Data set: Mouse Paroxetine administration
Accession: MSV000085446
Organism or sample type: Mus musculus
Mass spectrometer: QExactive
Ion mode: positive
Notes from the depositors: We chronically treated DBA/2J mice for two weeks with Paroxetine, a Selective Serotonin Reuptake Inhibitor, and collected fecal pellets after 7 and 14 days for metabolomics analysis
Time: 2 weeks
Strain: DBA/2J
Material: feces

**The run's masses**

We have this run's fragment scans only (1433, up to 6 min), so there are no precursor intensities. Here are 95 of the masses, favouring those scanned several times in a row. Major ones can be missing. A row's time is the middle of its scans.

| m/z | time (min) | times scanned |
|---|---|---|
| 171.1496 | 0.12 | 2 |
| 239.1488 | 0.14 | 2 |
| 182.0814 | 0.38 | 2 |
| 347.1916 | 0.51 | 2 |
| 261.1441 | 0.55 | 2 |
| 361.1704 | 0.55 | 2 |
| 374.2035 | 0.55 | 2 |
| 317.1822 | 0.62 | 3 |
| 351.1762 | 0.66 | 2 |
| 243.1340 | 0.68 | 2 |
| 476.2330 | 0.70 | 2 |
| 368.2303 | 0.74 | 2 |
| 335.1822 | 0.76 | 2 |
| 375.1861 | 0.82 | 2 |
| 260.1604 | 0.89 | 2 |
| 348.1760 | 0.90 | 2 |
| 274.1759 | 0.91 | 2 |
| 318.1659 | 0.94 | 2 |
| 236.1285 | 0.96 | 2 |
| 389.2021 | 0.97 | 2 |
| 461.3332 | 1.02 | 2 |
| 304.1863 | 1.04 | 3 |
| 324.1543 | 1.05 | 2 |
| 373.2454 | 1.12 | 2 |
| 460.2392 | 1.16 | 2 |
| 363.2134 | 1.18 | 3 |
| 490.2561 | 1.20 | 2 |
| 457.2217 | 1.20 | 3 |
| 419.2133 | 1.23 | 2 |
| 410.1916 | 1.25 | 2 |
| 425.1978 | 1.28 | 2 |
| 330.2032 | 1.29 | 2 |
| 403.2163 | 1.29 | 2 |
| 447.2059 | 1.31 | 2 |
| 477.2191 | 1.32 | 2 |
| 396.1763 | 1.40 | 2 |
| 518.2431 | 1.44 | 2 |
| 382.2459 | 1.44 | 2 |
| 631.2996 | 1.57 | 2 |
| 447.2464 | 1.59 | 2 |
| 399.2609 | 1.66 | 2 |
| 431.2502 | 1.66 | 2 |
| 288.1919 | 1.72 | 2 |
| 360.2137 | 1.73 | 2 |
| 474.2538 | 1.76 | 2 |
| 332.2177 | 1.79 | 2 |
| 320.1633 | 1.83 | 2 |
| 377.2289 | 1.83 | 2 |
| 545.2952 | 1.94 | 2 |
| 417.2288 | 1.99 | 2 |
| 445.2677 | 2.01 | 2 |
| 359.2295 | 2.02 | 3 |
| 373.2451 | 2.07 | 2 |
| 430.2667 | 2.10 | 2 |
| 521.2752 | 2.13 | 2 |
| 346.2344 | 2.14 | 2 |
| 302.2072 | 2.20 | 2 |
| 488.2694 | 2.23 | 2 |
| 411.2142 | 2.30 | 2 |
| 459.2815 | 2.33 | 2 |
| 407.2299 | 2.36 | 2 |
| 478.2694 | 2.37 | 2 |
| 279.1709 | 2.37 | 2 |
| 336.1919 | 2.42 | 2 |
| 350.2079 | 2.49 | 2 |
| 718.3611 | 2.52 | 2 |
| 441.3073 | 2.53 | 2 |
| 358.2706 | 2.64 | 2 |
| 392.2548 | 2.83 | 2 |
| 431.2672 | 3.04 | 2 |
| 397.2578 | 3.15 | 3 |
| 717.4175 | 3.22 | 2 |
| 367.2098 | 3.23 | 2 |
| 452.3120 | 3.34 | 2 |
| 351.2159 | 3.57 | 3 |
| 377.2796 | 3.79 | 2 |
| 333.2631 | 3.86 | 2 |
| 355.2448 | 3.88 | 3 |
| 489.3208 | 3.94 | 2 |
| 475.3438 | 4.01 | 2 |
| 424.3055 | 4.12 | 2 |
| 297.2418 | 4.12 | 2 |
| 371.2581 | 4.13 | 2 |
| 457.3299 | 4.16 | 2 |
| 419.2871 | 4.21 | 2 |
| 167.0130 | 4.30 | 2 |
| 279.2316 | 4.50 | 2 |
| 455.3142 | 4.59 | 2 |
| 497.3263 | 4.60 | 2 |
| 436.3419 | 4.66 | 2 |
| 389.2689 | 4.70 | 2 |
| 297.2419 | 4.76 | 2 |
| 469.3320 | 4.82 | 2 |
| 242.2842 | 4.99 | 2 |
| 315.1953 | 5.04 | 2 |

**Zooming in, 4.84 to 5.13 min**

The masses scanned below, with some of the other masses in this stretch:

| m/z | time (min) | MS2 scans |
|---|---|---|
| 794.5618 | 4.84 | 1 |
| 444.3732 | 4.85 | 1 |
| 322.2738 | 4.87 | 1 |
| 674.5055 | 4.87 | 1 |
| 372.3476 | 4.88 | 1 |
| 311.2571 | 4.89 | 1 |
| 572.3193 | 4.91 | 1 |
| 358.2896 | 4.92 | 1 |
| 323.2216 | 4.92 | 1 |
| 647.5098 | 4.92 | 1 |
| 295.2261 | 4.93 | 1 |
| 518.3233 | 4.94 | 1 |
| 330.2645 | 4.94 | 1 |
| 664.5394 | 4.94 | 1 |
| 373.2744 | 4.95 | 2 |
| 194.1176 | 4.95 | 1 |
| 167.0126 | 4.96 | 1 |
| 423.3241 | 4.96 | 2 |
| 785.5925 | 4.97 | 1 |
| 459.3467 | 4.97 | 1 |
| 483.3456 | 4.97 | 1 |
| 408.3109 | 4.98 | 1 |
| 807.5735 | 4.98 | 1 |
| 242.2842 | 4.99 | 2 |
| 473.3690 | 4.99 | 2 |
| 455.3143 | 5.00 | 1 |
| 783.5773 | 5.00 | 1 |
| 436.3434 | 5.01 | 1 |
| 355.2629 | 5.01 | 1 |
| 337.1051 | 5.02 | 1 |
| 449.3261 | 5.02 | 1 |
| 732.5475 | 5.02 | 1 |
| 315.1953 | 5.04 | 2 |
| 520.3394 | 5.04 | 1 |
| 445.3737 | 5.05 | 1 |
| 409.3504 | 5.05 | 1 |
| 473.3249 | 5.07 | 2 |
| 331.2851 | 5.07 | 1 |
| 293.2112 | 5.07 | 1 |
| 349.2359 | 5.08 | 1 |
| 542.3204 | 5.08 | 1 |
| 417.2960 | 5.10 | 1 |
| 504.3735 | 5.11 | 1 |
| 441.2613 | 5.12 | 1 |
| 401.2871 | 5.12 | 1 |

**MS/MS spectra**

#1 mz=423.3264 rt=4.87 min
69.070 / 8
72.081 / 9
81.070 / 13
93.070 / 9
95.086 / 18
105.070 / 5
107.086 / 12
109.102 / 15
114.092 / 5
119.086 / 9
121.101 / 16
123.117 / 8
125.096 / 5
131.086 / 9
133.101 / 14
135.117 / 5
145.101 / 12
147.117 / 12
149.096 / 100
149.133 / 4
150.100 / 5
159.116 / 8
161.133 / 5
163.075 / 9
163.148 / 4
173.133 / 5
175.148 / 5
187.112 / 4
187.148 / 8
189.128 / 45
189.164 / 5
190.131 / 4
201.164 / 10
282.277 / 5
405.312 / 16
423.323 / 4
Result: Composition C29H43O2+; not identified further. Likely class: Prenol lipids.
Fragment ions:
423.323 = C29H43O2+ (precursor)
201.164 = C15H21+
189.164 = C14H21+
189.128 = C13H17O+
187.148 = C14H19+
175.148 = C13H19+
173.133 = C13H17+
163.075 = C10H11O2+
161.133 = C12H17+
159.116 = C12H15+
149.096 = C10H13O+
147.117 = C11H15+
145.101 = C11H13+
135.117 = C10H15+
133.101 = C10H13+
131.086 = C10H11+
125.096 = C8H13O+
123.117 = C9H15+
121.101 = C9H13+
119.086 = C9H11+
109.102 = C8H13+
107.086 = C8H11+
105.070 = C8H9+
95.086 = C7H11+
93.070 = C7H9+
81.070 = C6H9+
69.070 = C5H9+

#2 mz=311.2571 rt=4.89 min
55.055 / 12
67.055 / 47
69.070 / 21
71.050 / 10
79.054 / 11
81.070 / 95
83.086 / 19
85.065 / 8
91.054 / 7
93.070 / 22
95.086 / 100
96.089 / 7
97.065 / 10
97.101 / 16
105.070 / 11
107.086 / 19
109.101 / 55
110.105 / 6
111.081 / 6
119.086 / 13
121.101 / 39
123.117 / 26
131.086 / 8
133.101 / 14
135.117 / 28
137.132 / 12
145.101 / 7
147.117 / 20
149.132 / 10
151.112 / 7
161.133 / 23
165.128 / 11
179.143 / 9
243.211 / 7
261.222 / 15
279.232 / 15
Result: Composition C19H35O3+; not identified further. Likely class: Fatty Acyls.
Fragment ions:
279.232 = C18H31O2+ (loss of CH4O)
261.222 = C18H29O+
243.211 = C18H27+
179.143 = C12H19O+ (loss of C7H16O2)
165.128 = C11H17O+ (loss of C8H18O2)
161.133 = C12H17+
151.112 = C10H15O+ (loss of C9H20O2)
149.132 = C11H17+ (loss of C8H18O3)
147.117 = C11H15+
145.101 = C11H13+
137.132 = C10H17+ (loss of C9H18O3)
135.117 = C10H15+ (loss of C9H20O3)
133.101 = C10H13+
131.086 = C10H11+
123.117 = C9H15+ (loss of C10H20O3)
121.101 = C9H13+ (loss of C10H22O3)
119.086 = C9H11+
111.081 = C7H11O+
109.101 = C8H13+
107.086 = C8H11+
105.070 = C8H9+
97.101 = C7H13+
97.065 = C6H9O+
95.086 = C7H11+
93.070 = C7H9+
91.054 = C7H7+
85.065 = C5H9O+
83.086 = C6H11+
81.070 = C6H9+
79.054 = C6H7+
71.050 = C4H7O+
69.070 = C5H9+
67.055 = C5H7+
55.055 = C4H7+

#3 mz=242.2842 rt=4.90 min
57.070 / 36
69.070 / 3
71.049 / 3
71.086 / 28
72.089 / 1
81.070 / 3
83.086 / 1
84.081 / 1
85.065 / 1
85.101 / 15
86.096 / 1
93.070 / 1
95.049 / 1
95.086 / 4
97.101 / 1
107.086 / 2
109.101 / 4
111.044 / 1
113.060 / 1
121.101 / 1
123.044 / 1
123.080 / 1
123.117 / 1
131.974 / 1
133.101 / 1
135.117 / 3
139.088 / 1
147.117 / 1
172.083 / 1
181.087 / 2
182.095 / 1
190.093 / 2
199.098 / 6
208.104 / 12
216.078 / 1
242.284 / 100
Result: Composition C16H36N+; not identified further. Likely class: Organonitrogen compounds.
Fragment ions:
242.284 = C16H36N+ (precursor)
85.101 = C6H13+ (loss of C10H23N)
71.086 = C5H11+ (loss of C11H25N)
69.070 = C5H9+
57.070 = C4H9+ (loss of C12H27N)

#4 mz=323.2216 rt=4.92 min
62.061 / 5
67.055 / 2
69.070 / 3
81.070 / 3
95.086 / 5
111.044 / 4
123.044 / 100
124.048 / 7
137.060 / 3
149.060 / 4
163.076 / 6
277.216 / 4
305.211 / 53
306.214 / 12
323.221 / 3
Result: C19H31O4+; most likely C19H30O4 as [M+H]+. No structure assigned.
Fragment ions:
323.221 = C19H31O4+ (precursor)
305.211 = C19H29O3+ (loss of H2O)
163.076 = C10H11O2+ (loss of C9H20O2)
149.060 = C9H9O2+ (loss of C10H22O2)
123.044 = C7H7O2+
95.086 = C7H11+
Possible structures for C19H30O4 [M+H]+ (probability):
O=C(O)CCCCCCCCCCCCc1cc(O)cc(O)c1 (in silico), p=17%
not listed, p=83%

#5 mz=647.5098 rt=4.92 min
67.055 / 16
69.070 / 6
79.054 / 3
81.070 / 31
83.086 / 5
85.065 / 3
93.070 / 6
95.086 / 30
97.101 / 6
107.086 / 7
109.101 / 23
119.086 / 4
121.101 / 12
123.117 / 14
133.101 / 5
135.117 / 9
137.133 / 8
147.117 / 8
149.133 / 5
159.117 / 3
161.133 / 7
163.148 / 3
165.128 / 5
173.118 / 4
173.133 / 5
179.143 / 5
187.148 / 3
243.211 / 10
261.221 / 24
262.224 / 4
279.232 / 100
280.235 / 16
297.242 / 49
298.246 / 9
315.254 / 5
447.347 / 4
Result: Composition C36H71O9+; not identified further. This ion alone may not settle the call.
Fragment ions:
315.254 = C18H35O4+
297.242 = C18H33O3+
279.232 = C18H31O2+
261.221 = C18H29O+
243.211 = C18H27+
179.143 = C12H19O+
173.133 = C13H17+
165.128 = C11H17O+
161.133 = C12H17+
149.133 = C11H17+
147.117 = C11H15+
137.133 = C10H17+
135.117 = C10H15+
133.101 = C10H13+
123.117 = C9H15+
121.101 = C9H13+
119.086 = C9H11+
109.101 = C8H13+
107.086 = C8H11+
97.101 = C7H13+
95.086 = C7H11+
93.070 = C7H9+
83.086 = C6H11+
81.070 = C6H9+
69.070 = C5H9+
67.055 = C5H7+

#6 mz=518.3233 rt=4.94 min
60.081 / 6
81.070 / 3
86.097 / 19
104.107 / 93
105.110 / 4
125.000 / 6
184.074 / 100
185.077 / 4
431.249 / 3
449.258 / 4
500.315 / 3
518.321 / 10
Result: lysophosphatidylcholine; LPC 18:3; C26H48NO7P; [M+H]+. The chain is known only by its carbons and double bonds.
Fragment ions:
518.321 = C26H49NO7P+ (precursor)
184.074 = C5H15NO4P+
125.000 = C2H6O4P+
104.107 = C5H14NO+
86.097 = C5H12N+
60.081 = C3H10N+

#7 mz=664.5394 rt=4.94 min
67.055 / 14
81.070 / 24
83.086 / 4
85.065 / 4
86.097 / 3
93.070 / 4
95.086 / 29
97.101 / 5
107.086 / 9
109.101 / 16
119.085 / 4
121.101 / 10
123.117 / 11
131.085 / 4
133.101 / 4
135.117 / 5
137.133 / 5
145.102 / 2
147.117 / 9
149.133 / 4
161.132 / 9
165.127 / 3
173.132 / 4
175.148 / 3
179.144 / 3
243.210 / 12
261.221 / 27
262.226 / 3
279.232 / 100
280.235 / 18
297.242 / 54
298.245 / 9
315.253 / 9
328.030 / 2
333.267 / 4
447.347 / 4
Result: C36H74NO9+; most likely C36H70O9 as [M+NH4]+. No structure assigned. Likely class: Fatty Acyls.
Fragment ions:
315.253 = C18H35O4+
297.242 = C18H33O3+
279.232 = C18H31O2+
261.221 = C18H29O+
243.210 = C18H27+
161.132 = C12H17+
147.117 = C11H15+
137.133 = C10H17+
135.117 = C10H15+
133.101 = C10H13+
123.117 = C9H15+
121.101 = C9H13+
119.085 = C9H11+
109.101 = C8H13+
107.086 = C8H11+
97.101 = C7H13+
95.086 = C7H11+
93.070 = C7H9+
83.086 = C6H11+
81.070 = C6H9+
67.055 = C5H7+

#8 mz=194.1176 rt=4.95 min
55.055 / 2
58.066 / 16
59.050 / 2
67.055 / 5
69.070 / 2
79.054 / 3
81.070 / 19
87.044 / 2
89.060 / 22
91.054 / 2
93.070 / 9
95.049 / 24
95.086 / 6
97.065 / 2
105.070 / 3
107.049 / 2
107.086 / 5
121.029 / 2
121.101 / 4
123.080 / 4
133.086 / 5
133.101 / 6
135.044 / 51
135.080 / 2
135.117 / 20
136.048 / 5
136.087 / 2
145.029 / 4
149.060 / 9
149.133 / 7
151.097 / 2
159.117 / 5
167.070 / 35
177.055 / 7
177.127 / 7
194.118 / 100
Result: Composition C11H16NO2+; not identified further.
Fragment ions:
194.118 = C11H16NO2+ (precursor)
149.060 = C9H9O2+ (loss of C2H7N)
135.117 = C10H15+ (loss of CHNO2)
135.044 = C8H7O2+ (loss of C3H9N)
133.101 = C10H13+ (loss of CH3NO2)
123.080 = C8H11O+ (loss of C3H5NO)
121.101 = C9H13+ (loss of C2H3NO2)
121.029 = C7H5O2+ (loss of C4H11N)
107.086 = C8H11+ (loss of C3H5NO2)
107.049 = C7H7O+ (loss of C4H9NO)
105.070 = C8H9+ (loss of C3H7NO2)
97.065 = C6H9O+ (loss of C5H7NO)
95.086 = C7H11+ (loss of C4H5NO2)
95.049 = C6H7O+ (loss of C5H9NO)
93.070 = C7H9+ (loss of C4H7NO2)
91.054 = C7H7+ (loss of C4H9NO2)
87.044 = C4H7O2+ (loss of C7H9N)
81.070 = C6H9+ (loss of C5H7NO2)
79.054 = C6H7+ (loss of C5H9NO2)
69.070 = C5H9+ (loss of C6H7NO2)
67.055 = C5H7+ (loss of C6H9NO2)
59.050 = C3H7O+ (loss of C8H9NO)
58.066 = C3H8N+ (loss of C8H8O2)
55.055 = C4H7+ (loss of C7H9NO2)

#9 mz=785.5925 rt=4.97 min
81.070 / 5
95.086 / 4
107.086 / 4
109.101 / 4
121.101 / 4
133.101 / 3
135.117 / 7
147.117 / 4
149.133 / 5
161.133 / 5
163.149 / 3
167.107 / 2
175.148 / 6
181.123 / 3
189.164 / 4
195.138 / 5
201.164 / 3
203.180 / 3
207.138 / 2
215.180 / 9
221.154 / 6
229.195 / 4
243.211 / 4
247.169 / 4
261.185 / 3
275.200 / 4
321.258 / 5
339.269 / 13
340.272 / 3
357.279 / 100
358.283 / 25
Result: Composition C48H81O8+; not identified further. Likely class: Steroids and steroid derivatives.
Fragment ions:
357.279 = C24H37O2+
339.269 = C24H35O+
321.258 = C24H33+
247.169 = C16H23O2+
243.211 = C18H27+
229.195 = C17H25+
221.154 = C14H21O2+
215.180 = C16H23+
195.138 = C12H19O2+
189.164 = C14H21+
175.148 = C13H19+
161.133 = C12H17+
149.133 = C11H17+
147.117 = C11H15+
135.117 = C10H15+
95.086 = C7H11+
81.070 = C6H9+

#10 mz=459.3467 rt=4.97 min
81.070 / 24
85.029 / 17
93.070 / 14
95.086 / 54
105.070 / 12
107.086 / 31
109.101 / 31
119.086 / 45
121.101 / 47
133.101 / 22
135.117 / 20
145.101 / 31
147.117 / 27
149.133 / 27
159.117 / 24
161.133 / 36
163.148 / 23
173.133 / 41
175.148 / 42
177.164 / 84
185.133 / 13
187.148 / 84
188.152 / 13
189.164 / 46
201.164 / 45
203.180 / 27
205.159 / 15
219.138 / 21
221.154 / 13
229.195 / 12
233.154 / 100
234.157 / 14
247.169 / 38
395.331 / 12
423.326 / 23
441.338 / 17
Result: C29H47O4+; most likely C29H46O4 as [M+H]+. No structure assigned. Likely class: Prenol lipids.
Fragment ions:
441.338 = C29H45O3+ (loss of H2O)
423.326 = C29H43O2+ (loss of 2 H2O)
395.331 = C28H43O+ (loss of CH2O2 + H2O)
247.169 = C16H23O2+
233.154 = C15H21O2+
229.195 = C17H25+
221.154 = C14H21O2+
219.138 = C14H19O2+
205.159 = C14H21O+
203.180 = C15H23+
201.164 = C15H21+
189.164 = C14H21+
187.148 = C14H19+
185.133 = C14H17+
177.164 = C13H21+
175.148 = C13H19+
173.133 = C13H17+
163.148 = C12H19+
161.133 = C12H17+
159.117 = C12H15+
149.133 = C11H17+
147.117 = C11H15+
145.101 = C11H13+
135.117 = C10H15+
133.101 = C10H13+
121.101 = C9H13+
119.086 = C9H11+
109.101 = C8H13+
107.086 = C8H11+
105.070 = C8H9+
95.086 = C7H11+
93.070 = C7H9+
85.029 = C4H5O2+
81.070 = C6H9+

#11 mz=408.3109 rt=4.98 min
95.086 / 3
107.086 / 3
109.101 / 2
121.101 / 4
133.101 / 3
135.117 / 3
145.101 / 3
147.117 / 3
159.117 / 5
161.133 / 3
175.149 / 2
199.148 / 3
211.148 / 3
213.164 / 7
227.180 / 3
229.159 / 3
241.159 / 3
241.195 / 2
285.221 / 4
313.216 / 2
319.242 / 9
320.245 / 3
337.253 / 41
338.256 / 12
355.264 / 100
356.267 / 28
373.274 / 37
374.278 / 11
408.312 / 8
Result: Tentatively 7alpha-hydroxy-3-oxo-5beta-cholan-24-oate, CC(CCC(=O)O)C1CCC2C3C(O)CC4CC(=O)CCC4(C)C3CCC12C or a related isomer (C24H38O4, [M+NH4]+). Likely class: Steroids and steroid derivatives.
Fragment ions:
408.312 = C24H42NO4+ (precursor)
373.274 = C24H37O3+ (loss of H2O + NH3)
355.264 = C24H35O2+ (loss of 2 H2O + NH3)
337.253 = C24H33O+
319.242 = C24H31+
213.164 = C16H21+
159.117 = C12H15+
Possible structures for C24H38O4 [M+NH4]+ (probability):
7alpha-hydroxy-3-oxo-5beta-cholan-24-oate, CC(CCC(=O)O)C1CCC2C3C(O)CC4CC(=O)CCC4(C)C3CCC12C, p=41%
12alpha-hydroxy-3-oxo-5beta-cholan-24-oate, CC(CCC(=O)O)C1CCC2C3CCC4CC(=O)CCC4(C)C3CC(O)C12C, p=24%
3beta-Hydroxy-11-oxo-5beta-cholan-24-oic Acid, CC(CCC(=O)O)C1CCC2C3CCC4CC(O)CCC4(C)C3C(=O)CC12C, p=6%
CC(CCC(=O)O)C1CCC2C3CC(=O)C4CC(O)CCC4(C)C3CCC12C, p=5%
not listed, p=24%

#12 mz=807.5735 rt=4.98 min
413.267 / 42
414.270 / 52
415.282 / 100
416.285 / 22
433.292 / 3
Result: Composition C48H80NaO8+; not identified further. Likely class: Steroids and steroid derivatives.
Fragment ions:
415.282 = C24H40NaO4+

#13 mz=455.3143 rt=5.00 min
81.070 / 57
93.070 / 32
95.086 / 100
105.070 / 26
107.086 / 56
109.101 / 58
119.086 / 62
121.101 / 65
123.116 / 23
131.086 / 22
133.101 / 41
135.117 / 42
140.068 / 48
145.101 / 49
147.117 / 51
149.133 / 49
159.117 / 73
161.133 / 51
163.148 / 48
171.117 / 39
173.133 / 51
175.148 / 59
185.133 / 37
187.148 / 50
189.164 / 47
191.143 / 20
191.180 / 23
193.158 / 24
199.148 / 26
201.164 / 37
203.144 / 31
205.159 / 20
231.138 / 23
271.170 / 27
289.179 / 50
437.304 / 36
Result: Composition C29H43O4+; not identified further. May be an in-source fragment.
Fragment ions:
437.304 = C29H41O3+ (loss of H2O)
289.179 = C18H25O3+ (loss of C11H18O)
271.170 = C18H23O2+ (loss of C11H20O2)
231.138 = C15H19O2+
205.159 = C14H21O+
203.144 = C14H19O+
201.164 = C15H21+
199.148 = C15H19+
193.158 = C13H21O+
191.180 = C14H23+
191.143 = C13H19O+
189.164 = C14H21+
187.148 = C14H19+
185.133 = C14H17+
175.148 = C13H19+
173.133 = C13H17+
171.117 = C13H15+
163.148 = C12H19+
161.133 = C12H17+
159.117 = C12H15+
149.133 = C11H17+
147.117 = C11H15+
145.101 = C11H13+
135.117 = C10H15+
133.101 = C10H13+
131.086 = C10H11+
123.116 = C9H15+
121.101 = C9H13+
119.086 = C9H11+
109.101 = C8H13+
107.086 = C8H11+
105.070 = C8H9+
95.086 = C7H11+
93.070 = C7H9+
81.070 = C6H9+

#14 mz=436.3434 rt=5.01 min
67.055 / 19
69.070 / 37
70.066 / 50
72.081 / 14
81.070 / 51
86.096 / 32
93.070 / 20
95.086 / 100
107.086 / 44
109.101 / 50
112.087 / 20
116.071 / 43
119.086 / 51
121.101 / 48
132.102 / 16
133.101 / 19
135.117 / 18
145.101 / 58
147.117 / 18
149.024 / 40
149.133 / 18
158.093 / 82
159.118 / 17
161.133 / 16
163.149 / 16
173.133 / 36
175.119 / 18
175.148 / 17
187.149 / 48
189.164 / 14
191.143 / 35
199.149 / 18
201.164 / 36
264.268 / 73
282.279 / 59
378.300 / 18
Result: Composition C26H46NO4+; not identified further.
Fragment ions:
378.300 = C23H40NO3+ (loss of C3H6O)
282.279 = C18H36NO+ (loss of C8H10O3)
264.268 = C18H34N+ (loss of C8H12O4)
201.164 = C15H21+
199.149 = C15H19+
191.143 = C13H19O+
189.164 = C14H21+
187.149 = C14H19+
175.148 = C13H19+
173.133 = C13H17+
163.149 = C12H19+
161.133 = C12H17+
159.118 = C12H15+
149.133 = C11H17+
149.024 = C8H5O3+
147.117 = C11H15+
145.101 = C11H13+
135.117 = C10H15+
133.101 = C10H13+
121.101 = C9H13+
119.086 = C9H11+
109.101 = C8H13+
107.086 = C8H11+
95.086 = C7H11+
93.070 = C7H9+
81.070 = C6H9+
69.070 = C5H9+
67.055 = C5H7+

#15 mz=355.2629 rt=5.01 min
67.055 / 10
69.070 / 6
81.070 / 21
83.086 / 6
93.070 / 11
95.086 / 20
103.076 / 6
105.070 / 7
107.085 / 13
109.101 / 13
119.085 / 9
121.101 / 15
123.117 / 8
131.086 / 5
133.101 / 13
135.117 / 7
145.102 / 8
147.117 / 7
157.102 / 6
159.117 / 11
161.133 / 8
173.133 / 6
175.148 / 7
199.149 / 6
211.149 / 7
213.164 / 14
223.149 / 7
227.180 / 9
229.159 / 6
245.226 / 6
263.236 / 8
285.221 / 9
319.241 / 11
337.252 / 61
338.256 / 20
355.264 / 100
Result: Comes out with scan 11, and the two masses fit one molecule, C24H38O4, as [M+NH4]+ there and [M+H-2H2O]+ here. So this ion is probably C24H35O2+.
Fragment ions:
355.264 = C24H35O2+ (precursor)
337.252 = C24H33O+ (loss of H2O)
319.241 = C24H31+ (loss of 2 H2O)
285.221 = C20H29O+ (loss of C4H6O)
263.236 = C18H31O+ (loss of C6H4O)
245.226 = C18H29+ (loss of C6H6O2)
229.159 = C16H21O+ (loss of C8H14O)
227.180 = C17H23+ (loss of C7H12O2)
223.149 = C17H19+ (loss of C7H16O2)
213.164 = C16H21+ (loss of C8H14O2)
211.149 = C16H19+ (loss of C8H16O2)
199.149 = C15H19+ (loss of C9H16O2)
175.148 = C13H19+ (loss of C11H16O2)
173.133 = C13H17+ (loss of C11H18O2)
161.133 = C12H17+ (loss of C12H18O2)
159.117 = C12H15+ (loss of C12H20O2)
157.102 = C12H13+ (loss of C12H22O2)
147.117 = C11H15+
145.102 = C11H13+
135.117 = C10H15+
133.101 = C10H13+
131.086 = C10H11+
123.117 = C9H15+
121.101 = C9H13+
119.085 = C9H11+
109.101 = C8H13+
107.085 = C8H11+
105.070 = C8H9+
103.076 = C5H11O2+
95.086 = C7H11+
93.070 = C7H9+
83.086 = C6H11+
81.070 = C6H9+
69.070 = C5H9+
67.055 = C5H7+

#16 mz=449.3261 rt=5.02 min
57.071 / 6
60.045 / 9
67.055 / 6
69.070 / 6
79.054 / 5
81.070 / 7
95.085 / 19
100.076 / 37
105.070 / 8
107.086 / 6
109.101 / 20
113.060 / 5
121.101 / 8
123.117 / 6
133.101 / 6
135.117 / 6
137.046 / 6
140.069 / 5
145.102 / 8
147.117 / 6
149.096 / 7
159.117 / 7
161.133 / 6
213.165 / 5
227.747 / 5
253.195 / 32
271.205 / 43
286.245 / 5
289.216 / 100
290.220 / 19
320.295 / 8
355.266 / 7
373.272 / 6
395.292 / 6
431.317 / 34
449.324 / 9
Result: C27H45O5+; most likely C27H44O5 as [M+H]+. No structure assigned.
Fragment ions:
449.324 = C27H45O5+ (precursor)
431.317 = C27H43O4+ (loss of H2O)
373.272 = C24H37O3+ (loss of C3H8O2)
355.266 = C24H35O2+
289.216 = C19H29O2+ (loss of C8H16O3)
271.205 = C19H27O+ (loss of C8H18O4)
213.165 = C16H21+
161.133 = C12H17+
159.117 = C12H15+
149.096 = C10H13O+
147.117 = C11H15+
145.102 = C11H13+
135.117 = C10H15+
133.101 = C10H13+
123.117 = C9H15+
121.101 = C9H13+
113.060 = C6H9O2+
109.101 = C8H13+
107.086 = C8H11+
105.070 = C8H9+
95.085 = C7H11+
81.070 = C6H9+
79.054 = C6H7+
69.070 = C5H9+
67.055 = C5H7+
57.071 = C4H9+

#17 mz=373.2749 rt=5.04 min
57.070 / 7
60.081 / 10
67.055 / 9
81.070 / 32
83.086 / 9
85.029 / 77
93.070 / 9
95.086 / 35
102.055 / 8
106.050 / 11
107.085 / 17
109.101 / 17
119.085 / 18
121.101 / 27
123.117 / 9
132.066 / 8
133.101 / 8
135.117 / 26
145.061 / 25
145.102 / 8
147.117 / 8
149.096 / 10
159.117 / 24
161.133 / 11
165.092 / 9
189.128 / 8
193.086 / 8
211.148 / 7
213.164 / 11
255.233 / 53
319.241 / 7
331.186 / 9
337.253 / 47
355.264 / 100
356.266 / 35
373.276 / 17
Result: Elutes with scan 11, and the two masses fit one molecule, C24H38O4, as [M+NH4]+ there and [M+H-H2O]+ here. That would make the ion C24H37O3+.
Fragment ions:
373.276 = C24H37O3+ (precursor)
355.264 = C24H35O2+ (loss of H2O)
337.253 = C24H33O+ (loss of 2 H2O)
319.241 = C24H31+ (loss of 3 H2O)
255.233 = C16H31O2+ (loss of C8H6O)
213.164 = C16H21+ (loss of C8H16O3)
211.148 = C16H19+ (loss of C8H18O3)
193.086 = C11H13O3+ (loss of C13H24)
189.128 = C13H17O+ (loss of C11H20O2)
165.092 = C10H13O2+
161.133 = C12H17+
159.117 = C12H15+
149.096 = C10H13O+
147.117 = C11H15+
145.102 = C11H13+
135.117 = C10H15+
133.101 = C10H13+
123.117 = C9H15+
121.101 = C9H13+
119.085 = C9H11+
109.101 = C8H13+
107.085 = C8H11+
95.086 = C7H11+
93.070 = C7H9+
85.029 = C4H5O2+
83.086 = C6H11+
81.070 = C6H9+
67.055 = C5H7+
57.070 = C4H9+

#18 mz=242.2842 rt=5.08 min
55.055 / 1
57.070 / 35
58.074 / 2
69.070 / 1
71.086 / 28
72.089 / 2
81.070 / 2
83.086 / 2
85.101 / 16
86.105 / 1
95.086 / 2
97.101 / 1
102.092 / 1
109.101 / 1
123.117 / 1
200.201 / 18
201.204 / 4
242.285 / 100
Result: Composition C16H36N+; not identified further. Likely class: Organonitrogen compounds.
Fragment ions:
242.285 = C16H36N+ (precursor)
85.101 = C6H13+ (loss of C10H23N)
83.086 = C6H11+
71.086 = C5H11+ (loss of C11H25N)
57.070 = C4H9+ (loss of C12H27N)

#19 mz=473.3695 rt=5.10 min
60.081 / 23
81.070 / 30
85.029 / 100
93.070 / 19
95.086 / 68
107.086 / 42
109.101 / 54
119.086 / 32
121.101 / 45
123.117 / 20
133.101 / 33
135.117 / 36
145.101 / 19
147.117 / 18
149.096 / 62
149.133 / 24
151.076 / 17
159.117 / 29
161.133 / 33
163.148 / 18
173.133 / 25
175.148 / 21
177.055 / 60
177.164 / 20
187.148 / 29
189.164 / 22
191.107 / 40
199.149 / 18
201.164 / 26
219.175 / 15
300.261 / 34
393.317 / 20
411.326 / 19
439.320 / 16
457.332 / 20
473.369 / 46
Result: Candidate ion formulas, none certain: C24H49N4O5+ 0.22. Low-mass fragments fit 173.133 C13H17+, 163.148 C12H19+, 161.133 C12H17+, 159.117 C12H15+, 149.133 C11H17+, 147.117 C11H15+, 145.101 C11H13+, 135.117 C10H15+, 133.101 C10H13+, 123.117 C9H15+, 121.101 C9H13+, 119.086 C9H11+, 109.101 C8H13+, 107.086 C8H11+, 95.086 C7H11+, 93.070 C7H9+, 85.029 C4H5O2+, 81.070 C6H9+, 60.081 C3H10N+.

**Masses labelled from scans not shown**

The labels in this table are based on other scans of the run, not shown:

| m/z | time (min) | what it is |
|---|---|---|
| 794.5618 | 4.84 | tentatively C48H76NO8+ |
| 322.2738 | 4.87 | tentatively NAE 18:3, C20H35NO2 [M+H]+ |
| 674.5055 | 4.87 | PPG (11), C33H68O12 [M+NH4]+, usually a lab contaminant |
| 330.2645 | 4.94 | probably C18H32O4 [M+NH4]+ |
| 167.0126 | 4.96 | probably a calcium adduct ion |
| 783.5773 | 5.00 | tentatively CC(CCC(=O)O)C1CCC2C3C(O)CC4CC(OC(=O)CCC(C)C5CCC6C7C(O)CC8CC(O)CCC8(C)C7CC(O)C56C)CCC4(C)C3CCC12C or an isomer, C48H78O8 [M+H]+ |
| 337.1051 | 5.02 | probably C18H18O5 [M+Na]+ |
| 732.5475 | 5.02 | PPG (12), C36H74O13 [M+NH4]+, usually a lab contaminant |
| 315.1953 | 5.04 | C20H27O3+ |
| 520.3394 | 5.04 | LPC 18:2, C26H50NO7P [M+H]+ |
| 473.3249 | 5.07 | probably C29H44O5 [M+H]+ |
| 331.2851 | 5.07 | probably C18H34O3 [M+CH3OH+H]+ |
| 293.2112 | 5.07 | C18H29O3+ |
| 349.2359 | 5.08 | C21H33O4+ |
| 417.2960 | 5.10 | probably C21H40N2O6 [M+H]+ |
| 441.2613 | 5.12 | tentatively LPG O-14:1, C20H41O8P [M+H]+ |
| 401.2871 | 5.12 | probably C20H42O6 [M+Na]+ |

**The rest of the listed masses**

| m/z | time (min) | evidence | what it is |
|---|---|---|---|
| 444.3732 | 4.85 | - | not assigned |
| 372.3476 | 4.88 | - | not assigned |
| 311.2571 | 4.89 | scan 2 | C19H35O3+ |
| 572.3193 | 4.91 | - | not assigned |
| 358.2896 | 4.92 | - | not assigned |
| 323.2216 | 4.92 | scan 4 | probably C19H30O4 [M+H]+ |
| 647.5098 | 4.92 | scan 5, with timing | probably [M+H]+ of the molecule that gives 664.5394 (C36H70O9) |
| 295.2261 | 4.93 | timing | probably [M+H-H2O]+ of the molecule that gives 330.2645 (C18H32O4) |
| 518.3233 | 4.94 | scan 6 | LPC 18:3, C26H48NO7P [M+H]+ |
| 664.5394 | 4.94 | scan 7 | probably C36H70O9 [M+NH4]+ |
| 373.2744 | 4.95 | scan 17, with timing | probably [M+H-H2O]+ of the molecule that gives 408.3109 (tentatively 7alpha-hydroxy-3-oxo-5beta-cholan-24-oate or an isomer) |
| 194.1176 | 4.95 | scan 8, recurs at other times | C11H16NO2+ (perhaps background, or a peak's tail) |
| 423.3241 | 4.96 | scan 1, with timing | probably [M+H-2H2O]+ of the molecule that gives 459.3467 (C29H46O4) |
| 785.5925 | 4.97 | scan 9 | C48H81O8+ |
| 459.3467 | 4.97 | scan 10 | probably C29H46O4 [M+H]+ |
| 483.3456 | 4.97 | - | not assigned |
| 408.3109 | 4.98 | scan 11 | tentatively 7alpha-hydroxy-3-oxo-5beta-cholan-24-oate or an isomer, C24H38O4 [M+NH4]+ |
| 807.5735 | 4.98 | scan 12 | C48H80NaO8+ |
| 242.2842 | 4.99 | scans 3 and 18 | C16H36N+ |
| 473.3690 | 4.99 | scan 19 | not assigned |
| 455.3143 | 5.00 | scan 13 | C29H43O4+ |
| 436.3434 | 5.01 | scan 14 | C26H46NO4+ |
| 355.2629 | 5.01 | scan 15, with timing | probably [M+H-2H2O]+ of the molecule that gives 408.3109 (tentatively 7alpha-hydroxy-3-oxo-5beta-cholan-24-oate or an isomer) |
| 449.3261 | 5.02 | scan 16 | probably C27H44O5 [M+H]+ |
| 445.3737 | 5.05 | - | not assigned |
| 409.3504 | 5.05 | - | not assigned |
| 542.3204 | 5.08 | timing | probably [M+Na]+ of the molecule that gives 520.3394 (LPC 18:2) |
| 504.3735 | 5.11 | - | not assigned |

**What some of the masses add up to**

- At 4.94 min, 2 masses probably come from one molecule, C18H32O4: 330.2645 [M+NH4]+ and 295.2261 [M+H-H2O]+.
- At 4.94 min, 2 masses probably come from one molecule, C36H70O9: 664.5394 [M+NH4]+ and 647.5098 [M+H]+.
- At 4.97 min, 2 masses probably come from one molecule, C29H46O4: 459.3467 [M+H]+ and 423.3241 [M+H-2H2O]+.
- At 4.98 min, 3 masses probably come from one molecule, tentatively 7alpha-hydroxy-3-oxo-5beta-cholan-24-oate or an isomer (C24H38O4): 408.3109 [M+NH4]+, 373.2744 [M+H-H2O]+ and 355.2629 [M+H-2H2O]+.
- At 5.04 min, 2 masses probably come from one molecule, LPC 18:2 (C26H50NO7P): 520.3394 [M+H]+ and 542.3204 [M+Na]+.